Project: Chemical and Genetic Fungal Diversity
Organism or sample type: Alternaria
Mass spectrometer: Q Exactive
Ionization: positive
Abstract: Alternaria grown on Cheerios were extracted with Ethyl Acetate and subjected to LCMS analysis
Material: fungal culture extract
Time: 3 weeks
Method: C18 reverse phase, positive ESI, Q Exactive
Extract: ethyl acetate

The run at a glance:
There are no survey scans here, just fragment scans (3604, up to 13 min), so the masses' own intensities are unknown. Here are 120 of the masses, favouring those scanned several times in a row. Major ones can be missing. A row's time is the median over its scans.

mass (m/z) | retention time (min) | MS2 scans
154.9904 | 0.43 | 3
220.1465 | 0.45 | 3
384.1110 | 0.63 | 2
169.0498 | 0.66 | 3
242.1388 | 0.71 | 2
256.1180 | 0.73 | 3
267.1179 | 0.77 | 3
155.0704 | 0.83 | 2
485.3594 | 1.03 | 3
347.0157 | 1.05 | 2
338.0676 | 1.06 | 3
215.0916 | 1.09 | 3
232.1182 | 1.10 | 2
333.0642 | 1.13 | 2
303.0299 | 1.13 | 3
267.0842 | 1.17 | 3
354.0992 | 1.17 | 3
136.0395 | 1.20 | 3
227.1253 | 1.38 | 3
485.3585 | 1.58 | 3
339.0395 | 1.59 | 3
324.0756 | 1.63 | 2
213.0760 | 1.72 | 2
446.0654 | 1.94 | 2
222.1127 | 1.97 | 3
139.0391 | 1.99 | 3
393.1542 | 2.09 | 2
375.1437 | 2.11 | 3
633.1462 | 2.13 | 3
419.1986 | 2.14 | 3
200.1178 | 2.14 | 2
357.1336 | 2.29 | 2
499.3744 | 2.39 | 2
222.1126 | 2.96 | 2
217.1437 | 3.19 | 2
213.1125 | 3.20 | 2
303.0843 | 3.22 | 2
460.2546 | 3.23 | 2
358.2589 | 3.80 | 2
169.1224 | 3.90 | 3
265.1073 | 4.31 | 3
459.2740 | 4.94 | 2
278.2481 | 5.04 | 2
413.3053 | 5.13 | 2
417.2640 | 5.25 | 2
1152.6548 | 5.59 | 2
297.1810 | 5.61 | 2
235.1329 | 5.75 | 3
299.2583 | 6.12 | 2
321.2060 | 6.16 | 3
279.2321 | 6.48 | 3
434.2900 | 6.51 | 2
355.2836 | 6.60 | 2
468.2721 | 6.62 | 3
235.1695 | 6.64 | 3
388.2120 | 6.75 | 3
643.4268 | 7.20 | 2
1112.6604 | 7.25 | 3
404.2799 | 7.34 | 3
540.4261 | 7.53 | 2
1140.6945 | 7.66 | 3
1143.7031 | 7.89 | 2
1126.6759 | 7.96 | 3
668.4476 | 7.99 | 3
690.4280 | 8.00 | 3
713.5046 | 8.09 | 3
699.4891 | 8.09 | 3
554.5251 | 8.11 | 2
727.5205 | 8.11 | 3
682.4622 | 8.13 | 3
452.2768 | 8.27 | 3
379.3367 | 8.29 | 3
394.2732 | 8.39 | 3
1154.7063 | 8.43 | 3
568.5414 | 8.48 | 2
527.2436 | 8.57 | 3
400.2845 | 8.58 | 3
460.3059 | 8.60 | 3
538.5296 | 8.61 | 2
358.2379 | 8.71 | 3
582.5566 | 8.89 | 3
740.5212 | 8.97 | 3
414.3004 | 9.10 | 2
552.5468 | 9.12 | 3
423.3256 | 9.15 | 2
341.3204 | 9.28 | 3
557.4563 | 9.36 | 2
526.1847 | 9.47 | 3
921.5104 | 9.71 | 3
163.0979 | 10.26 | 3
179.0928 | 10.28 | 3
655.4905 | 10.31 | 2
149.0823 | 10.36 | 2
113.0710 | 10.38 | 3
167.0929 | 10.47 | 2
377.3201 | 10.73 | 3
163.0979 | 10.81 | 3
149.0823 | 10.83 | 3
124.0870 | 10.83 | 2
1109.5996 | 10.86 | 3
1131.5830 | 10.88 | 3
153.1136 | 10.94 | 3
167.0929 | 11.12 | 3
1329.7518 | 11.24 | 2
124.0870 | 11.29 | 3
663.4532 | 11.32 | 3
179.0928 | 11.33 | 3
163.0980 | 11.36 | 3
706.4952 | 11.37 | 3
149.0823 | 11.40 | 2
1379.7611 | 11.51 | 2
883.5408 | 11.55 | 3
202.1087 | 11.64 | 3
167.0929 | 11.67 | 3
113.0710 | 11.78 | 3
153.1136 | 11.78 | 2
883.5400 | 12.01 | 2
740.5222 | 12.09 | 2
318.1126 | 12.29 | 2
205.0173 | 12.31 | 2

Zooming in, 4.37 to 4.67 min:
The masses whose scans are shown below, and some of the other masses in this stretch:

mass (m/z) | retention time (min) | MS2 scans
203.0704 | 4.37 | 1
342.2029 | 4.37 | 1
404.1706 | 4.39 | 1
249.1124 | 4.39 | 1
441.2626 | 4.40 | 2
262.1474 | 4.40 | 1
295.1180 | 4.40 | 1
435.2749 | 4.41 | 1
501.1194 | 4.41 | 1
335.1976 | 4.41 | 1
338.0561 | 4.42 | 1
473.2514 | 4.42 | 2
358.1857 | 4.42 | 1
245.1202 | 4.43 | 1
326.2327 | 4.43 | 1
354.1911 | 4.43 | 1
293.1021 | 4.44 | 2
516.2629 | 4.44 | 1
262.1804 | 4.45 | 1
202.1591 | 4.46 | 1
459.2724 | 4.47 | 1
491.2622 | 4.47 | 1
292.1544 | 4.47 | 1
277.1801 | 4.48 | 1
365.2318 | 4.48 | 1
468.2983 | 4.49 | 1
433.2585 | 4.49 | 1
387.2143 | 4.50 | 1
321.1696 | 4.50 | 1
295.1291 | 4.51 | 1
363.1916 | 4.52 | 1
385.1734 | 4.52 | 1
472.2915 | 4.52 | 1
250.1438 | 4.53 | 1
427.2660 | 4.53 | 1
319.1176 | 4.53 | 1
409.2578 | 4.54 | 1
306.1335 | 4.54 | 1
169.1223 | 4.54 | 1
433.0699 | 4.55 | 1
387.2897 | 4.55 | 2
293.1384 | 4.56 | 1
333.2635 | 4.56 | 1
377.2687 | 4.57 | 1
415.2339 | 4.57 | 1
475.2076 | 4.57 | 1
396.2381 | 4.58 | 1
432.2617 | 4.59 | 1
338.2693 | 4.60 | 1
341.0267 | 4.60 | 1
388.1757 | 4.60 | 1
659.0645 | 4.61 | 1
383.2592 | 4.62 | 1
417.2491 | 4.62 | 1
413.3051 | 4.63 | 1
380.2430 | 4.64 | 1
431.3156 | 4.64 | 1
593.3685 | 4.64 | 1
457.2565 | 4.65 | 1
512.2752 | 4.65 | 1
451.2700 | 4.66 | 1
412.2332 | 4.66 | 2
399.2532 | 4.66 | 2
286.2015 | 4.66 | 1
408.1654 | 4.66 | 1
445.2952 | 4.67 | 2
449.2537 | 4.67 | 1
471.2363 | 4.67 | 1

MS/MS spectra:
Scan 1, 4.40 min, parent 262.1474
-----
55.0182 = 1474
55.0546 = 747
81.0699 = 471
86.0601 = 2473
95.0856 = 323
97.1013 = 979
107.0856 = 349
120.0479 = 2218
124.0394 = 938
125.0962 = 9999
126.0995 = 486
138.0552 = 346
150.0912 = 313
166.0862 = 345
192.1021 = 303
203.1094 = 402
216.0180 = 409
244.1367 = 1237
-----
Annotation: C12H24NO3S+; most likely C12H23NO3S as [M+H]+. No structure assigned. Likely class: Fatty Acyls.
Fragment ions: m/z 55.0182 C3H3O+; m/z 55.0546 C4H7+; m/z 81.0699 C6H9+; m/z 86.0601 C4H8NO+; m/z 97.1013 C7H13+; m/z 120.0479 C4H10NOS+; m/z 124.0394 C6H6NO2+; m/z 125.0962 C8H13O+; m/z 203.1094 C10H19O2S+ (loss of C2H5NO); m/z 244.1367 C12H22NO2S+ (loss of H2O)

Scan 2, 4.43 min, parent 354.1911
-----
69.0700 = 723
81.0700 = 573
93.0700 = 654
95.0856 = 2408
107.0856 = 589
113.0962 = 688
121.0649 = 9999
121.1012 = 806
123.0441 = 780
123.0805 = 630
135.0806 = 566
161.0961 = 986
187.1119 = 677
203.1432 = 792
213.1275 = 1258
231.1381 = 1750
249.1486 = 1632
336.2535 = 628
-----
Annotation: C18H28NO6+; most likely C18H24O6 as [M+NH4]+. No structure assigned.
Fragment ions: m/z 69.0700 C5H9+; m/z 81.0700 C6H9+; m/z 93.0700 C7H9+; m/z 95.0856 C7H11+; m/z 107.0856 C8H11+; m/z 113.0962 C7H13O+; m/z 121.0649 C8H9O+; m/z 123.0441 C7H7O2+; m/z 123.0805 C8H11O+; m/z 135.0806 C9H11O+; m/z 161.0961 C11H13O+; m/z 187.1119 C13H15O+; m/z 203.1432 C14H19O+; m/z 213.1275 C15H17O+; m/z 231.1381 C15H19O2+; m/z 249.1486 C15H21O3+

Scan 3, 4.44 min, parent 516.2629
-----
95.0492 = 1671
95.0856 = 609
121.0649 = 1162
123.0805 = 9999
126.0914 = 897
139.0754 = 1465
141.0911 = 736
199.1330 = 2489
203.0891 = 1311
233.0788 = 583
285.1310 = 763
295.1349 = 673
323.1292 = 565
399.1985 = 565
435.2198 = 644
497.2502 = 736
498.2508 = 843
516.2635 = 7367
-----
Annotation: Fragments with one fitting formula: 141.0911 C8H13O2+, 126.0914 C7H12NO+, 123.0805 C8H11O+, 121.0649 C8H9O+, 95.0856 C7H11+, 95.0492 C6H7O+.

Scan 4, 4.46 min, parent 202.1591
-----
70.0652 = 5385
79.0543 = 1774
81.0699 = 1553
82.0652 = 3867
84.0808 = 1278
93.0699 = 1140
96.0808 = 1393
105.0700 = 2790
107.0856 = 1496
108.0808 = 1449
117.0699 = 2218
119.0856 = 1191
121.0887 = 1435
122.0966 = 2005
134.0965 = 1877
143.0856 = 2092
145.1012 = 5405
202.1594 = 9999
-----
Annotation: Composition C14H20N+; not identified further.
Fragment ions: m/z 70.0652 C4H8N+; m/z 79.0543 C6H7+; m/z 81.0699 C6H9+; m/z 82.0652 C5H8N+; m/z 84.0808 C5H10N+; m/z 93.0699 C7H9+; m/z 96.0808 C6H10N+; m/z 105.0700 C8H9+ (loss of C6H11N); m/z 107.0856 C8H11+ (loss of C6H9N); m/z 108.0808 C7H10N+ (loss of C7H10); m/z 117.0699 C9H9+ (loss of C5H11N); m/z 119.0856 C9H11+ (loss of C5H9N); m/z 122.0966 C8H12N+ (loss of C6H8); m/z 134.0965 C9H12N+ (loss of C5H8); m/z 143.0856 C11H11+ (loss of C3H9N); m/z 145.1012 C11H13+ (loss of C3H7N); m/z 202.1594 C14H20N+ precursor

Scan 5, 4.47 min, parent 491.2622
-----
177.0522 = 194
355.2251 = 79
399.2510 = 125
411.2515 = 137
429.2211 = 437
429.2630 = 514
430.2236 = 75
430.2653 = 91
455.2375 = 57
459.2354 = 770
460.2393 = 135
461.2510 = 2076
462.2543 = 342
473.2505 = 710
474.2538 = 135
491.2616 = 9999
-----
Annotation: C25H40NaO8+; most likely C25H40O8 as [M+Na]+. No structure assigned.
Fragment ions: m/z 177.0522 C8H10NaO3+; m/z 399.2510 C23H36NaO4+ (loss of C2H4O4); m/z 411.2515 C24H36NaO4+ (loss of CH4O4); m/z 429.2630 C24H38NaO5+ (loss of CH2O3); m/z 459.2354 C24H36NaO7+ (loss of CH4O); m/z 461.2510 C24H38NaO7+ (loss of CH2O); m/z 473.2505 C25H38NaO7+ (loss of H2O); m/z 491.2616 C25H40NaO8+ precursor

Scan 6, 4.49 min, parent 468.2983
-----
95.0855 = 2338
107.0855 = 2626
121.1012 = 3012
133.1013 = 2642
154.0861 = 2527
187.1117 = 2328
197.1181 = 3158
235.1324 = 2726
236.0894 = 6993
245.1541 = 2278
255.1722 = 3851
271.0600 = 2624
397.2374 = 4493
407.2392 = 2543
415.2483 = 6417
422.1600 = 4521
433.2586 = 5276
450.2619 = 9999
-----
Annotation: Fragments with one fitting formula: 133.1013 C10H13+, 107.0855 C8H11+, 95.0855 C7H11+.

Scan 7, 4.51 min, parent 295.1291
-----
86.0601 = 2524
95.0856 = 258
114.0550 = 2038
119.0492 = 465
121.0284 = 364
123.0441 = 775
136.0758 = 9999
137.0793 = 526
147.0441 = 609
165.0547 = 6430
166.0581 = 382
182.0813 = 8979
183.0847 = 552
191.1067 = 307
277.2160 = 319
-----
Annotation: [M+H]+ of C14H18N2O5; a weak lead is CC(=O)NC(C)C(=O)NC(Cc1ccc(O)cc1)C(=O)O or something close to it. Likely class: Carboxylic acids and derivatives.
Fragment ions: m/z 86.0601 C4H8NO+; m/z 114.0550 C5H8NO2+; m/z 119.0492 C8H7O+; m/z 123.0441 C7H7O2+; m/z 136.0758 C8H10NO+; m/z 147.0441 C9H7O2+; m/z 165.0547 C9H9O3+; m/z 182.0813 C9H12NO3+

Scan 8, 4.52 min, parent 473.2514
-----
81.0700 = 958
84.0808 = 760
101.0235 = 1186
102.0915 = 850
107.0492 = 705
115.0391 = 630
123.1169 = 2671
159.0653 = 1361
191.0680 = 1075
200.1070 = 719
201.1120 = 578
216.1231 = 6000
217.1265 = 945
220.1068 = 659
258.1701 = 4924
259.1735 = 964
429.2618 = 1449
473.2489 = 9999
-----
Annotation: Losses from the precursor: CO2 to 429.2618. Fragments with one fitting formula: 159.0653 C7H11O4+, 123.1169 C9H15+, 115.0391 C5H7O3+, 107.0492 C7H7O+, 102.0915 C5H12NO+, 101.0235 C4H5O3+, 84.0808 C5H10N+, 81.0700 C6H9+.

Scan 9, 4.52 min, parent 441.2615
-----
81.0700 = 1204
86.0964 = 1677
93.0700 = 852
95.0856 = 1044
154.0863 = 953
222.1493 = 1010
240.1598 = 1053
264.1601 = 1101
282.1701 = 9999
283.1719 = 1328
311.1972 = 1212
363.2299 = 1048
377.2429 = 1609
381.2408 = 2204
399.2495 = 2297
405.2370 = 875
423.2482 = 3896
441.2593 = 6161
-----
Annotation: Losses from the precursor: C2H4O2 to 381.2408. Fragments with one fitting formula: 154.0863 C8H12NO2+, 95.0856 C7H11+, 93.0700 C7H9+, 86.0964 C5H12N+, 81.0700 C6H9+. Often a marker: 86.0964 (leucine or isoleucine immonium); isomers are possible. Candidate ion formulas, none certain: C22H37N2O7+ 0.14.

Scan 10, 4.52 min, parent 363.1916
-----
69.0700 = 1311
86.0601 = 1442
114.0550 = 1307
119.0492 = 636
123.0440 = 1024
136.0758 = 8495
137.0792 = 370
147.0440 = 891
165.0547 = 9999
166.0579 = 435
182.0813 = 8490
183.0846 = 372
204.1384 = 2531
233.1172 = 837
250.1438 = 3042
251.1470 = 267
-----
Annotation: C19H27N2O5+; most likely C19H26N2O5 as [M+H]+. No structure assigned. Likely class: Carboxylic acids and derivatives.
Structure candidates for C19H26N2O5 [M+H]+, most likely first: CC(=O)NC(C)C(=O)NC(Cc1ccc(OCC=C(C)C)cc1)C(=O)O (in silico): 21%; not listed: 79%
Fragment ions: m/z 69.0700 C5H9+; m/z 86.0601 C4H8NO+; m/z 114.0550 C5H8NO2+; m/z 119.0492 C8H7O+; m/z 123.0440 C7H7O2+; m/z 136.0758 C8H10NO+; m/z 147.0440 C9H7O2+; m/z 165.0547 C9H9O3+; m/z 182.0813 C9H12NO3+; m/z 204.1384 C13H18NO+; m/z 233.1172 C14H17O3+; m/z 250.1438 C14H20NO3+

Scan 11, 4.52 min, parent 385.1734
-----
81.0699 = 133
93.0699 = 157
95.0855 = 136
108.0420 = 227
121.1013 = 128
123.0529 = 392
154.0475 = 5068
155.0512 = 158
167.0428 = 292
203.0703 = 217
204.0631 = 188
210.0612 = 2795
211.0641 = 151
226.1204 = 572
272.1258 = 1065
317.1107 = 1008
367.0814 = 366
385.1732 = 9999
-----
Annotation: Elutes with scan 10, and the two masses fit one molecule, C19H26N2O5, as [M+H]+ there and [M+Na]+ here. That would make the ion C19H26N2NaO5+.
Fragment ions: m/z 108.0420 C4H7NNaO+; m/z 123.0529 C4H8N2NaO+; m/z 154.0475 C5H9NNaO3+; m/z 167.0428 C5H8N2NaO3+; m/z 203.0703 C12H11O3+; m/z 226.1204 C13H17NNaO+; m/z 272.1258 C14H19NNaO3+; m/z 317.1107 C14H18N2NaO5+ (loss of C5H8); m/z 385.1732 C19H26N2NaO5+ precursor

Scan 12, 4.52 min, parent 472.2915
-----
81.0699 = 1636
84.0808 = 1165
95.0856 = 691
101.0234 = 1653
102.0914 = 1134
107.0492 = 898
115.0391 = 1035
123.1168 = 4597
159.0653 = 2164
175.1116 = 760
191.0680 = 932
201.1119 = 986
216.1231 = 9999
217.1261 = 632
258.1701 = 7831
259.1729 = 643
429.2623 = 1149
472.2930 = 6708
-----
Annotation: Tentative composition C24H42NO8+. This scan alone may not settle the call.
Fragment ions: m/z 81.0699 C6H9+; m/z 84.0808 C5H10N+; m/z 95.0856 C7H11+; m/z 101.0234 C4H5O3+; m/z 102.0914 C5H12NO+; m/z 107.0492 C7H7O+; m/z 115.0391 C5H7O3+; m/z 123.1168 C9H15+; m/z 159.0653 C7H11O4+; m/z 175.1116 C12H15O+; m/z 201.1119 C10H17O4+; m/z 216.1231 C10H18NO4+; m/z 258.1701 C13H24NO4+; m/z 472.2930 C24H42NO8+ precursor

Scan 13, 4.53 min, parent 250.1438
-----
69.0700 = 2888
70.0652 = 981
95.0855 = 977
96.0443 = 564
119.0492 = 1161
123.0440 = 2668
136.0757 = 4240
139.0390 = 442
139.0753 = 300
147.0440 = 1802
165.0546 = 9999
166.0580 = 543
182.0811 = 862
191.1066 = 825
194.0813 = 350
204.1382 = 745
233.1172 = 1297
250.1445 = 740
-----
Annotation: Composition C14H20NO3+; not identified further. Likely class: Carboxylic acids and derivatives.
Fragment ions: m/z 69.0700 C5H9+; m/z 70.0652 C4H8N+; m/z 95.0855 C7H11+; m/z 96.0443 C5H6NO+; m/z 119.0492 C8H7O+; m/z 123.0440 C7H7O2+; m/z 136.0757 C8H10NO+; m/z 139.0390 C7H7O3+; m/z 147.0440 C9H7O2+; m/z 165.0546 C9H9O3+ (loss of C5H11N); m/z 182.0811 C9H12NO3+ (loss of C5H8); m/z 191.1066 C12H15O2+ (loss of C2H5NO); m/z 204.1382 C13H18NO+ (loss of CH2O2); m/z 233.1172 C14H17O3+ (loss of NH3); m/z 250.1445 C14H20NO3+ precursor

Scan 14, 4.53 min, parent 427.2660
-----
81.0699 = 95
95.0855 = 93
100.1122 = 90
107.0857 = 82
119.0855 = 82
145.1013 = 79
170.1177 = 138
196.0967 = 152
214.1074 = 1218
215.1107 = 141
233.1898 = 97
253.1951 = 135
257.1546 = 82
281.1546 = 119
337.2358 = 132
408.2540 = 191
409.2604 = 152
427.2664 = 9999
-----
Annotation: Tentative composition C21H40NaO7+. Another ion of the same compound would help confirm this.

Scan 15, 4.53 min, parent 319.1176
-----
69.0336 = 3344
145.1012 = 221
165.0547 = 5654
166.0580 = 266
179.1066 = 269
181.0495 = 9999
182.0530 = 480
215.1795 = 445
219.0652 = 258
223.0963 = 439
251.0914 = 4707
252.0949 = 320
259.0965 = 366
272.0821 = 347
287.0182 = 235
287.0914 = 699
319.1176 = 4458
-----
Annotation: C17H18O6, seen as [M+H]+. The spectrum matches Dechlorogriseofulvin, COC1=CC(=O)CC(C)C12Oc1cc(OC)cc(OC)c1C2=O (MSI level 2). (Organoheterocyclic compounds / Benzofurans).
Fragment ions: m/z 69.0336 C4H5O+; m/z 165.0547 C9H9O3+; m/z 181.0495 C9H9O4+; m/z 219.0652 C12H11O4+; m/z 223.0963 C12H15O4+ (loss of C5H4O2); m/z 251.0914 C13H15O5+ (loss of C4H4O); m/z 259.0965 C15H15O4+ (loss of C2H4O2); m/z 287.0914 C16H15O5+ (loss of CH4O); m/z 319.1176 C17H19O6+ precursor

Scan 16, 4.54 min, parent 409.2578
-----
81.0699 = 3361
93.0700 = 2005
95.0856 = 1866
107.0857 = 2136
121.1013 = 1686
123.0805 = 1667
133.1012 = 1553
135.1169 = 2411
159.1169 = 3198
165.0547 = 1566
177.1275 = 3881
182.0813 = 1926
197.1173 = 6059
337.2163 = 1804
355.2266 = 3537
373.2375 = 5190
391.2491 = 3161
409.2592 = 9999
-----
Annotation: Tentative composition C23H37O6+.
Fragment ions: m/z 81.0699 C6H9+; m/z 93.0700 C7H9+; m/z 95.0856 C7H11+; m/z 107.0857 C8H11+; m/z 123.0805 C8H11O+; m/z 133.1012 C10H13+; m/z 135.1169 C10H15+; m/z 159.1169 C12H15+; m/z 165.0547 C9H9O3+; m/z 177.1275 C12H17O+; m/z 197.1173 C11H17O3+; m/z 337.2163 C23H29O2+; m/z 355.2266 C23H31O3+ (loss of 3 H2O); m/z 373.2375 C23H33O4+ (loss of 2 H2O); m/z 391.2491 C23H35O5+ (loss of H2O); m/z 409.2592 C23H37O6+ precursor

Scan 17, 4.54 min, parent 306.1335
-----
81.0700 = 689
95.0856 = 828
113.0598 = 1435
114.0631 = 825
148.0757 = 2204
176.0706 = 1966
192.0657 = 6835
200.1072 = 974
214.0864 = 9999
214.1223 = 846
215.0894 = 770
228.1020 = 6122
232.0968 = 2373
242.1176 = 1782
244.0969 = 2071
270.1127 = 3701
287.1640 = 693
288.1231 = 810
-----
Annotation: C16H20NO5+; most likely C16H19NO5 as [M+H]+. No structure assigned.
Fragment ions: m/z 81.0700 C6H9+; m/z 95.0856 C7H11+; m/z 113.0598 C6H9O2+; m/z 148.0757 C9H10NO+; m/z 176.0706 C10H10NO2+; m/z 192.0657 C10H10NO3+; m/z 200.1072 C13H14NO+; m/z 214.0864 C13H12NO2+ (loss of C3H8O3); m/z 214.1223 C14H16NO+ (loss of C2H4O4); m/z 228.1020 C14H14NO2+ (loss of C2H6O3); m/z 232.0968 C13H14NO3+ (loss of C3H6O2); m/z 242.1176 C15H16NO2+ (loss of CH2O2 + H2O); m/z 244.0969 C14H14NO3+ (loss of C2H6O2); m/z 270.1127 C16H16NO3+ (loss of 2 H2O); m/z 288.1231 C16H18NO4+ (loss of H2O)

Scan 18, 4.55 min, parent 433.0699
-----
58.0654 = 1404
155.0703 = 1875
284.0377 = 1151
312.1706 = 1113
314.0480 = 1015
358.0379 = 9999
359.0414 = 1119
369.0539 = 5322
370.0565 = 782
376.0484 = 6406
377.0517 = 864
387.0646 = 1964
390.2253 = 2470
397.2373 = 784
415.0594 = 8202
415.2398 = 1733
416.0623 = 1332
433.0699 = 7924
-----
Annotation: C19H17N2O8S+; most likely C19H16N2O8S as [M+H]+. No structure assigned. This scan alone may not settle the call.
Fragment ions: m/z 58.0654 C3H8N+; m/z 155.0703 C8H11O3+; m/z 284.0377 C15H10NO3S+; m/z 314.0480 C16H12NO4S+; m/z 358.0379 C17H12NO6S+ (loss of C2H5NO2); m/z 369.0539 C18H13N2O5S+ (loss of CH2O2 + H2O); m/z 376.0484 C17H14NO7S+ (loss of C2H3NO); m/z 387.0646 C18H15N2O6S+ (loss of CH2O2); m/z 415.0594 C19H15N2O7S+ (loss of H2O); m/z 433.0699 C19H17N2O8S+ precursor

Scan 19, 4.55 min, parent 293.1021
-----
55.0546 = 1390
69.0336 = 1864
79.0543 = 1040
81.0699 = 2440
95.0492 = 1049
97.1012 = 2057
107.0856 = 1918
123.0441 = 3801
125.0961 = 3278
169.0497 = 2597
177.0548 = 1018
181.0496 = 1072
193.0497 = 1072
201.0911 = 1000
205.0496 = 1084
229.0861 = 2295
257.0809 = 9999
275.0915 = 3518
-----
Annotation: C15H17O6+; most likely C15H16O6 as [M+H]+. No structure assigned.
Fragment ions: m/z 55.0546 C4H7+; m/z 69.0336 C4H5O+; m/z 79.0543 C6H7+; m/z 81.0699 C6H9+; m/z 95.0492 C6H7O+; m/z 97.1012 C7H13+; m/z 107.0856 C8H11+; m/z 123.0441 C7H7O2+; m/z 125.0961 C8H13O+; m/z 169.0497 C8H9O4+; m/z 177.0548 C10H9O3+; m/z 181.0496 C9H9O4+; m/z 193.0497 C10H9O4+; m/z 201.0911 C13H13O2+ (loss of C2H4O4); m/z 205.0496 C11H9O4+ (loss of C4H8O2); m/z 229.0861 C14H13O3+ (loss of CH2O2 + H2O); m/z 257.0809 C15H13O4+ (loss of 2 H2O); m/z 275.0915 C15H15O5+ (loss of H2O)

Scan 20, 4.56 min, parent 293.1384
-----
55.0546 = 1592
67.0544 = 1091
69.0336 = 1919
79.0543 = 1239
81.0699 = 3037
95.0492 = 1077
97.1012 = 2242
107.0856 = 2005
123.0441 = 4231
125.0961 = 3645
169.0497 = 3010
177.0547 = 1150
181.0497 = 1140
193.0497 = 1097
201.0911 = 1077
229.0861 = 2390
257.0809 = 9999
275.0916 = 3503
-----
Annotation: Composition C16H21O5+; not identified further.
Fragment ions: m/z 55.0546 C4H7+; m/z 67.0544 C5H7+; m/z 69.0336 C4H5O+; m/z 79.0543 C6H7+; m/z 81.0699 C6H9+; m/z 95.0492 C6H7O+; m/z 97.1012 C7H13+; m/z 107.0856 C8H11+; m/z 123.0441 C7H7O2+; m/z 125.0961 C8H13O+; m/z 169.0497 C8H9O4+; m/z 177.0547 C10H9O3+; m/z 181.0497 C9H9O4+; m/z 193.0497 C10H9O4+; m/z 201.0911 C13H13O2+ (loss of C3H8O3); m/z 229.0861 C14H13O3+

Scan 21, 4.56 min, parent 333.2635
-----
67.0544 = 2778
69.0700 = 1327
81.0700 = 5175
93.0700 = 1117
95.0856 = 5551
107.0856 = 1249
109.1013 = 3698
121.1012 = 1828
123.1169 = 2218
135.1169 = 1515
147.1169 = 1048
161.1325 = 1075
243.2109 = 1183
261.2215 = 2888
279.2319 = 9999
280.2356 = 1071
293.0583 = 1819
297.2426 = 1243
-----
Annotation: C18H37O5+; most likely C18H36O5 as [M+H]+. No structure assigned. Likely class: Fatty Acyls.
Fragment ions: m/z 67.0544 C5H7+; m/z 69.0700 C5H9+; m/z 81.0700 C6H9+; m/z 93.0700 C7H9+; m/z 95.0856 C7H11+; m/z 107.0856 C8H11+; m/z 109.1013 C8H13+; m/z 123.1169 C9H15+; m/z 135.1169 C10H15+; m/z 147.1169 C11H15+; m/z 161.1325 C12H17+; m/z 243.2109 C18H27+; m/z 261.2215 C18H29O+; m/z 279.2319 C18H31O2+ (loss of 3 H2O); m/z 297.2426 C18H33O3+ (loss of 2 H2O)

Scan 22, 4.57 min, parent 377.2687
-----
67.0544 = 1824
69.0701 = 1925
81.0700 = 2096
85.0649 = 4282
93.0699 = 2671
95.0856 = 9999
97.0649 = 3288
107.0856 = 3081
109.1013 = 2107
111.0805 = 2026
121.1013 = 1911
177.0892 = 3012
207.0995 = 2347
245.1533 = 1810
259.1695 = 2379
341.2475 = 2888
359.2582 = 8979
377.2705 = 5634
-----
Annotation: Composition C23H37O4+; not identified further.
Fragment ions: m/z 67.0544 C5H7+; m/z 69.0701 C5H9+; m/z 81.0700 C6H9+; m/z 85.0649 C5H9O+; m/z 93.0699 C7H9+; m/z 95.0856 C7H11+; m/z 97.0649 C6H9O+; m/z 107.0856 C8H11+; m/z 109.1013 C8H13+; m/z 111.0805 C7H11O+; m/z 245.1533 C16H21O2+; m/z 259.1695 C17H23O2+; m/z 341.2475 C23H33O2+ (loss of 2 H2O); m/z 359.2582 C23H35O3+ (loss of H2O); m/z 377.2705 C23H37O4+ precursor

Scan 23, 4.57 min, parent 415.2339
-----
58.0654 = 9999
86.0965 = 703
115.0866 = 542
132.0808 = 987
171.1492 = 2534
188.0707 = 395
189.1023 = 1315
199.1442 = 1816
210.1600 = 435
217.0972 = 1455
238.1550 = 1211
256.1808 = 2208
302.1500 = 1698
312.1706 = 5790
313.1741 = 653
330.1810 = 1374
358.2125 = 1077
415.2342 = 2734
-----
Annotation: [M+H]+, C22H30N4O4, CC(C)CC1NC(=O)C(C)N(C)C(=O)CNC(=O)C(=Cc2ccccc2)N(C)C1=O, Tentoxin [level 2] No standard was run, so an isomer is possible. Belongs to Organic acids and derivatives / Carboxylic acids and derivatives.
Fragment ions: m/z 58.0654 C3H8N+; m/z 86.0965 C5H12N+; m/z 115.0866 C5H11N2O+; m/z 132.0808 C9H10N+; m/z 171.1492 C9H19N2O+; m/z 188.0707 C11H10NO2+; m/z 189.1023 C11H13N2O+; m/z 199.1442 C10H19N2O2+; m/z 210.1600 C11H20N3O+; m/z 217.0972 C12H13N2O2+; m/z 238.1550 C12H20N3O2+; m/z 256.1808 C16H22N3+; m/z 302.1500 C16H20N3O3+; m/z 312.1706 C18H22N3O2+; m/z 330.1810 C18H24N3O3+ (loss of C4H7NO); m/z 358.2125 C20H28N3O3+ (loss of C2H3NO); m/z 415.2342 C22H31N4O4+ precursor

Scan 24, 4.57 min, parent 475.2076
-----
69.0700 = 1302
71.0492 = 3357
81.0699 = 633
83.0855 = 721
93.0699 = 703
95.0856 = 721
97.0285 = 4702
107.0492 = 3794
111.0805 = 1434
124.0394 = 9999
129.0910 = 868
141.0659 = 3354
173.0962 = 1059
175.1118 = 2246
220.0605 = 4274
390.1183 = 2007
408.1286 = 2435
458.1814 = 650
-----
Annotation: Tentative composition C24H31N2O8+.
Fragment ions: m/z 69.0700 C5H9+; m/z 71.0492 C4H7O+; m/z 81.0699 C6H9+; m/z 83.0855 C6H11+; m/z 93.0699 C7H9+; m/z 95.0856 C7H11+; m/z 97.0285 C5H5O2+; m/z 107.0492 C7H7O+; m/z 111.0805 C7H11O+; m/z 124.0394 C6H6NO2+; m/z 129.0910 C7H13O2+; m/z 141.0659 C6H9N2O2+; m/z 173.0962 C12H13O+; m/z 175.1118 C12H15O+; m/z 220.0605 C11H10NO4+; m/z 390.1183 C19H20NO8+ (loss of C5H11N); m/z 458.1814 C24H28NO8+ (loss of NH3)

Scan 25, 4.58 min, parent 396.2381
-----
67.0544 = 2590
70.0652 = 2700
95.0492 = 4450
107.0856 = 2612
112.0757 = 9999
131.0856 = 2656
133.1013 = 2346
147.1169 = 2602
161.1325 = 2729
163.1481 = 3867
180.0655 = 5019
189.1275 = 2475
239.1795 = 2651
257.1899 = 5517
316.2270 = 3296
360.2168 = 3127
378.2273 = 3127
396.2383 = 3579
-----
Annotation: Composition C21H34NO6+; not identified further.
Fragment ions: m/z 67.0544 C5H7+; m/z 70.0652 C4H8N+; m/z 95.0492 C6H7O+; m/z 107.0856 C8H11+; m/z 112.0757 C6H10NO+; m/z 131.0856 C10H11+; m/z 133.1013 C10H13+; m/z 147.1169 C11H15+; m/z 161.1325 C12H17+; m/z 163.1481 C12H19+; m/z 180.0655 C9H10NO3+; m/z 189.1275 C13H17O+; m/z 239.1795 C18H23+; m/z 257.1899 C18H25O+; m/z 316.2270 C20H30NO2+ (loss of CH4O4); m/z 360.2168 C21H30NO4+ (loss of 2 H2O); m/z 378.2273 C21H32NO5+ (loss of H2O); m/z 396.2383 C21H34NO6+ precursor

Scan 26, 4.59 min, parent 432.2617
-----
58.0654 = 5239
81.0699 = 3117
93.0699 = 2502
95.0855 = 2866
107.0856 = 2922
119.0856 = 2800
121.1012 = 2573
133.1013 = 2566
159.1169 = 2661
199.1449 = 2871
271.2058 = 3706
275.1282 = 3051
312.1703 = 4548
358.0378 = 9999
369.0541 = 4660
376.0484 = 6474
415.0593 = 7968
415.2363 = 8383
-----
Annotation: Elutes with scan 23, and together they fit one molecule, C22H30N4O4, as [M+H]+ there and [M+NH4]+ here. So this ion is probably C22H34N5O4+.
Fragment ions: m/z 58.0654 C3H8N+; m/z 81.0699 C6H9+; m/z 93.0699 C7H9+; m/z 95.0855 C7H11+; m/z 107.0856 C8H11+; m/z 119.0856 C9H11+; m/z 133.1013 C10H13+; m/z 159.1169 C12H15+; m/z 199.1449 C10H19N2O2+; m/z 271.2058 C19H27O+; m/z 275.1282 C16H19O4+; m/z 312.1703 C18H22N3O2+

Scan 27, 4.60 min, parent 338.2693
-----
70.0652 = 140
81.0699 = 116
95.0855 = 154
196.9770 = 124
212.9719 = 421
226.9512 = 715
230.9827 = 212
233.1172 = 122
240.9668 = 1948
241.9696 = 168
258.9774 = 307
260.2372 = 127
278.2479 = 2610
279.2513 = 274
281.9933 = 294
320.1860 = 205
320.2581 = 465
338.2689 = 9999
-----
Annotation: Composition C20H36NO3+; not identified further.

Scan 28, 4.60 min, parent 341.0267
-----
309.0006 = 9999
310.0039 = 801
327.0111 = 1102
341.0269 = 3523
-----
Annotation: C15H10NaO8+; most likely C15H10O8 as [M+Na]+. No structure assigned.
Structure candidates for C15H10O8 [M+Na]+, most likely first: Lateropyrone, COC(=O)c1oc(=O)c2c(O)c3c(=O)cc(C)oc3cc2c1O: 24%; 4-O-Carbomethoxylamellicolic anhydride, COC(=O)c1c(O)c2c3c(c(O)cc(O)c3c1C)C(=O)OC2=O: 15%; not listed: 61%
Fragment ions: m/z 327.0111 C14H8NaO8+ (loss of CH2); m/z 341.0269 C15H10NaO8+ precursor

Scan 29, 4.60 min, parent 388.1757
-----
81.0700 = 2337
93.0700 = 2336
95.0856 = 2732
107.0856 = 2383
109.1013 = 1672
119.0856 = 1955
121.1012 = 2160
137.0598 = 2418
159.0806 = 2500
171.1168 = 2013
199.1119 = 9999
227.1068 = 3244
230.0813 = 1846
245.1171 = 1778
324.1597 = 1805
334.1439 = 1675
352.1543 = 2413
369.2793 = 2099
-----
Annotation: C21H26NO6+; most likely C21H25NO6 as [M+H]+. No structure assigned.
Structure candidates for C21H25NO6 [M+H]+, most likely first: CC=C(C=C(C)C=CC=CC=C(C)C(=O)C1C(=O)NC2(O)CCOC12)C(=O)O: 19%; CC=C(C=C(C)C=CC=CC=C(C)C(=O)C12OC1C(C)(O)NC2=O)C(=O)OC (in silico): 4%; not listed: 77%
Fragment ions: m/z 81.0700 C6H9+; m/z 93.0700 C7H9+; m/z 95.0856 C7H11+; m/z 107.0856 C8H11+; m/z 109.1013 C8H13+; m/z 119.0856 C9H11+; m/z 137.0598 C8H9O2+; m/z 159.0806 C11H11O+; m/z 171.1168 C13H15+; m/z 199.1119 C14H15O+; m/z 227.1068 C15H15O2+; m/z 230.0813 C13H12NO3+; m/z 245.1171 C15H17O3+; m/z 324.1597 C20H22NO3+ (loss of CH2O2 + H2O); m/z 334.1439 C21H20NO3+ (loss of 3 H2O); m/z 352.1543 C21H22NO4+ (loss of 2 H2O)

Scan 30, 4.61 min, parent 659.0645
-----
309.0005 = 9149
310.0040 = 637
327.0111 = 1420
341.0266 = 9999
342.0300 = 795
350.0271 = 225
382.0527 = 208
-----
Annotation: Comes out with scan 28, and together they fit one molecule, C15H10O8, as [M+Na]+ there and [2M+Na]+ here. So this ion is probably C30H20NaO16+.
Fragment ions: m/z 327.0111 C14H8NaO8+; m/z 341.0266 C15H10NaO8+

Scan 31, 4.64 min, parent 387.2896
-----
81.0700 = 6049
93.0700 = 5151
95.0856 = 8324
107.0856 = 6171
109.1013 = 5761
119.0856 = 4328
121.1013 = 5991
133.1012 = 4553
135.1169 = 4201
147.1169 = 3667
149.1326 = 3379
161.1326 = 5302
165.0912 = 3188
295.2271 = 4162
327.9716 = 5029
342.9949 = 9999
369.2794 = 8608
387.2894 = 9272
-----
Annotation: Composition C25H39O3+; not identified further.
Fragment ions: m/z 81.0700 C6H9+; m/z 93.0700 C7H9+; m/z 95.0856 C7H11+; m/z 107.0856 C8H11+; m/z 109.1013 C8H13+; m/z 119.0856 C9H11+; m/z 133.1012 C10H13+; m/z 135.1169 C10H15+; m/z 147.1169 C11H15+; m/z 149.1326 C11H17+; m/z 161.1326 C12H17+; m/z 165.0912 C10H13O2+; m/z 295.2271 C18H31O3+ (loss of C7H8); m/z 369.2794 C25H37O2+ (loss of H2O); m/z 387.2894 C25H39O3+ precursor

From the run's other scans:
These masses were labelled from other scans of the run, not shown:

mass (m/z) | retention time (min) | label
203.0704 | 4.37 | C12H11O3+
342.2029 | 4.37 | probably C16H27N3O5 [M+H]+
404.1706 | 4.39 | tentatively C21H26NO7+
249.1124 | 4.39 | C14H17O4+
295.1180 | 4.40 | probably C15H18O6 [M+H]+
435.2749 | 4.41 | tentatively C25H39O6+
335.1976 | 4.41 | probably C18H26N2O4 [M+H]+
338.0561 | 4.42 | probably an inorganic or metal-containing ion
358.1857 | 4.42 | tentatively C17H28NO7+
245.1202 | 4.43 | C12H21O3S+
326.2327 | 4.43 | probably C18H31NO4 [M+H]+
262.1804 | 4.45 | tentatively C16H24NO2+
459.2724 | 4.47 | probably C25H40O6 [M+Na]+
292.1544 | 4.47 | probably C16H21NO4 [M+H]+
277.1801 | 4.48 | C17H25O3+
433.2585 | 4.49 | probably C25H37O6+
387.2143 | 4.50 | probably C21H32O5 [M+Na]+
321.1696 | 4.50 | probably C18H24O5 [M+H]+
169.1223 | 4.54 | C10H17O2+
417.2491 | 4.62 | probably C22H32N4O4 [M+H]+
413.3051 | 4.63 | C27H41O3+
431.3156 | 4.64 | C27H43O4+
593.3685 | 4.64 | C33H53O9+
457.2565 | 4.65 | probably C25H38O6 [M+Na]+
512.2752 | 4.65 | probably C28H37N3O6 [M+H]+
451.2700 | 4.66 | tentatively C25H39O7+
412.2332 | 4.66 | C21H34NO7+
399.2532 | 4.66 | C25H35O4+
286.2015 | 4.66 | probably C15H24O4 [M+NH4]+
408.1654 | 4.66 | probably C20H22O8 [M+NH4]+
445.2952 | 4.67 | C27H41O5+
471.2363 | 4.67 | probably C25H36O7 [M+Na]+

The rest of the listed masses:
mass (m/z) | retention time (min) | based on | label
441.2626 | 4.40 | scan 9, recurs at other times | unassigned (perhaps background, or a peak's tail)
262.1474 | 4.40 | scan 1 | probably C12H23NO3S [M+H]+
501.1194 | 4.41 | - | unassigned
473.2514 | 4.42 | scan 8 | unassigned
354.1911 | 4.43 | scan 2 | probably C18H24O6 [M+NH4]+
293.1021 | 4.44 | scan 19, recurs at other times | probably C15H16O6 [M+H]+ (perhaps background, or a peak's tail)
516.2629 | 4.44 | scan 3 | unassigned
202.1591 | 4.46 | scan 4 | C14H20N+
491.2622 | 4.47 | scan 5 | probably C25H40O8 [M+Na]+
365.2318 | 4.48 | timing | probably [M+H]+ of the molecule that gives 387.2143 (C21H32O5)
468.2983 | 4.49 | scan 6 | unassigned
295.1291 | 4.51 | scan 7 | tentatively CC(=O)NC(C)C(=O)NC(Cc1ccc(O)cc1)C(=O)O or an isomer, C14H18N2O5 [M+H]+
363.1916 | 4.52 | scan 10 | probably C19H26N2O5 [M+H]+
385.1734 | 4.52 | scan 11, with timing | probably [M+Na]+ of the molecule that gives 363.1916 (C19H26N2O5)
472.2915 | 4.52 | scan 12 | tentatively C24H42NO8+
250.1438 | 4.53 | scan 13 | C14H20NO3+
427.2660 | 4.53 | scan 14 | tentatively C21H40NaO7+
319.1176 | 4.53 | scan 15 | putatively Dechlorogriseofulvin, C17H18O6 [M+H]+
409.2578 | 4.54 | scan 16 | tentatively C23H37O6+
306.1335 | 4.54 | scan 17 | probably C16H19NO5 [M+H]+
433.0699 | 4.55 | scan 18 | probably C19H16N2O8S [M+H]+
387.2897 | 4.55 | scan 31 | C25H39O3+
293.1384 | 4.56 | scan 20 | C16H21O5+
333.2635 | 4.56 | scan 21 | probably C18H36O5 [M+H]+
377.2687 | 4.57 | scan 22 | C23H37O4+
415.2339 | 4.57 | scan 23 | putatively Tentoxin or an isomer, C22H30N4O4 [M+H]+
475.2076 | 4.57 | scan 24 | tentatively C24H31N2O8+
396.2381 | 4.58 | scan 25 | C21H34NO6+
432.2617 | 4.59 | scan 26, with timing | probably [M+NH4]+ of the molecule that gives 415.2339 (putatively Tentoxin or an isomer)
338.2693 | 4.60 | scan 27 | probably C20H36NO3+
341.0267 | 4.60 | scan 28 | probably C15H10O8 [M+Na]+
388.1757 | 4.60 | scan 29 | probably C21H25NO6 [M+H]+
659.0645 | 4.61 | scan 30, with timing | probably [2M+Na]+ of the molecule that gives 341.0267 (C15H10O8)
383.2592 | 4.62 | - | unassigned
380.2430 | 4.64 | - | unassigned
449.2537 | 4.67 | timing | probably [M+H]+ of the molecule that gives 471.2363 (C25H36O7)

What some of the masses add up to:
- At 4.50 min, 2 masses probably come from one molecule, C21H32O5: 387.2143 [M+Na]+ and 365.2318 [M+H]+.
- At 4.52 min, 2 masses probably come from one molecule, C19H26N2O5: 363.1916 [M+H]+ and 385.1734 [M+Na]+.
- At 4.57 min, 2 masses probably come from one molecule, putatively Tentoxin or an isomer (C22H30N4O4): 415.2339 [M+H]+ and 432.2617 [M+NH4]+.
- At 4.60 min, 2 masses probably come from one molecule, C15H10O8: 341.0267 [M+Na]+ and 659.0645 [2M+Na]+.
- At 4.67 min, 2 masses probably come from one molecule, C25H36O7: 471.2363 [M+Na]+ and 449.2537 [M+H]+.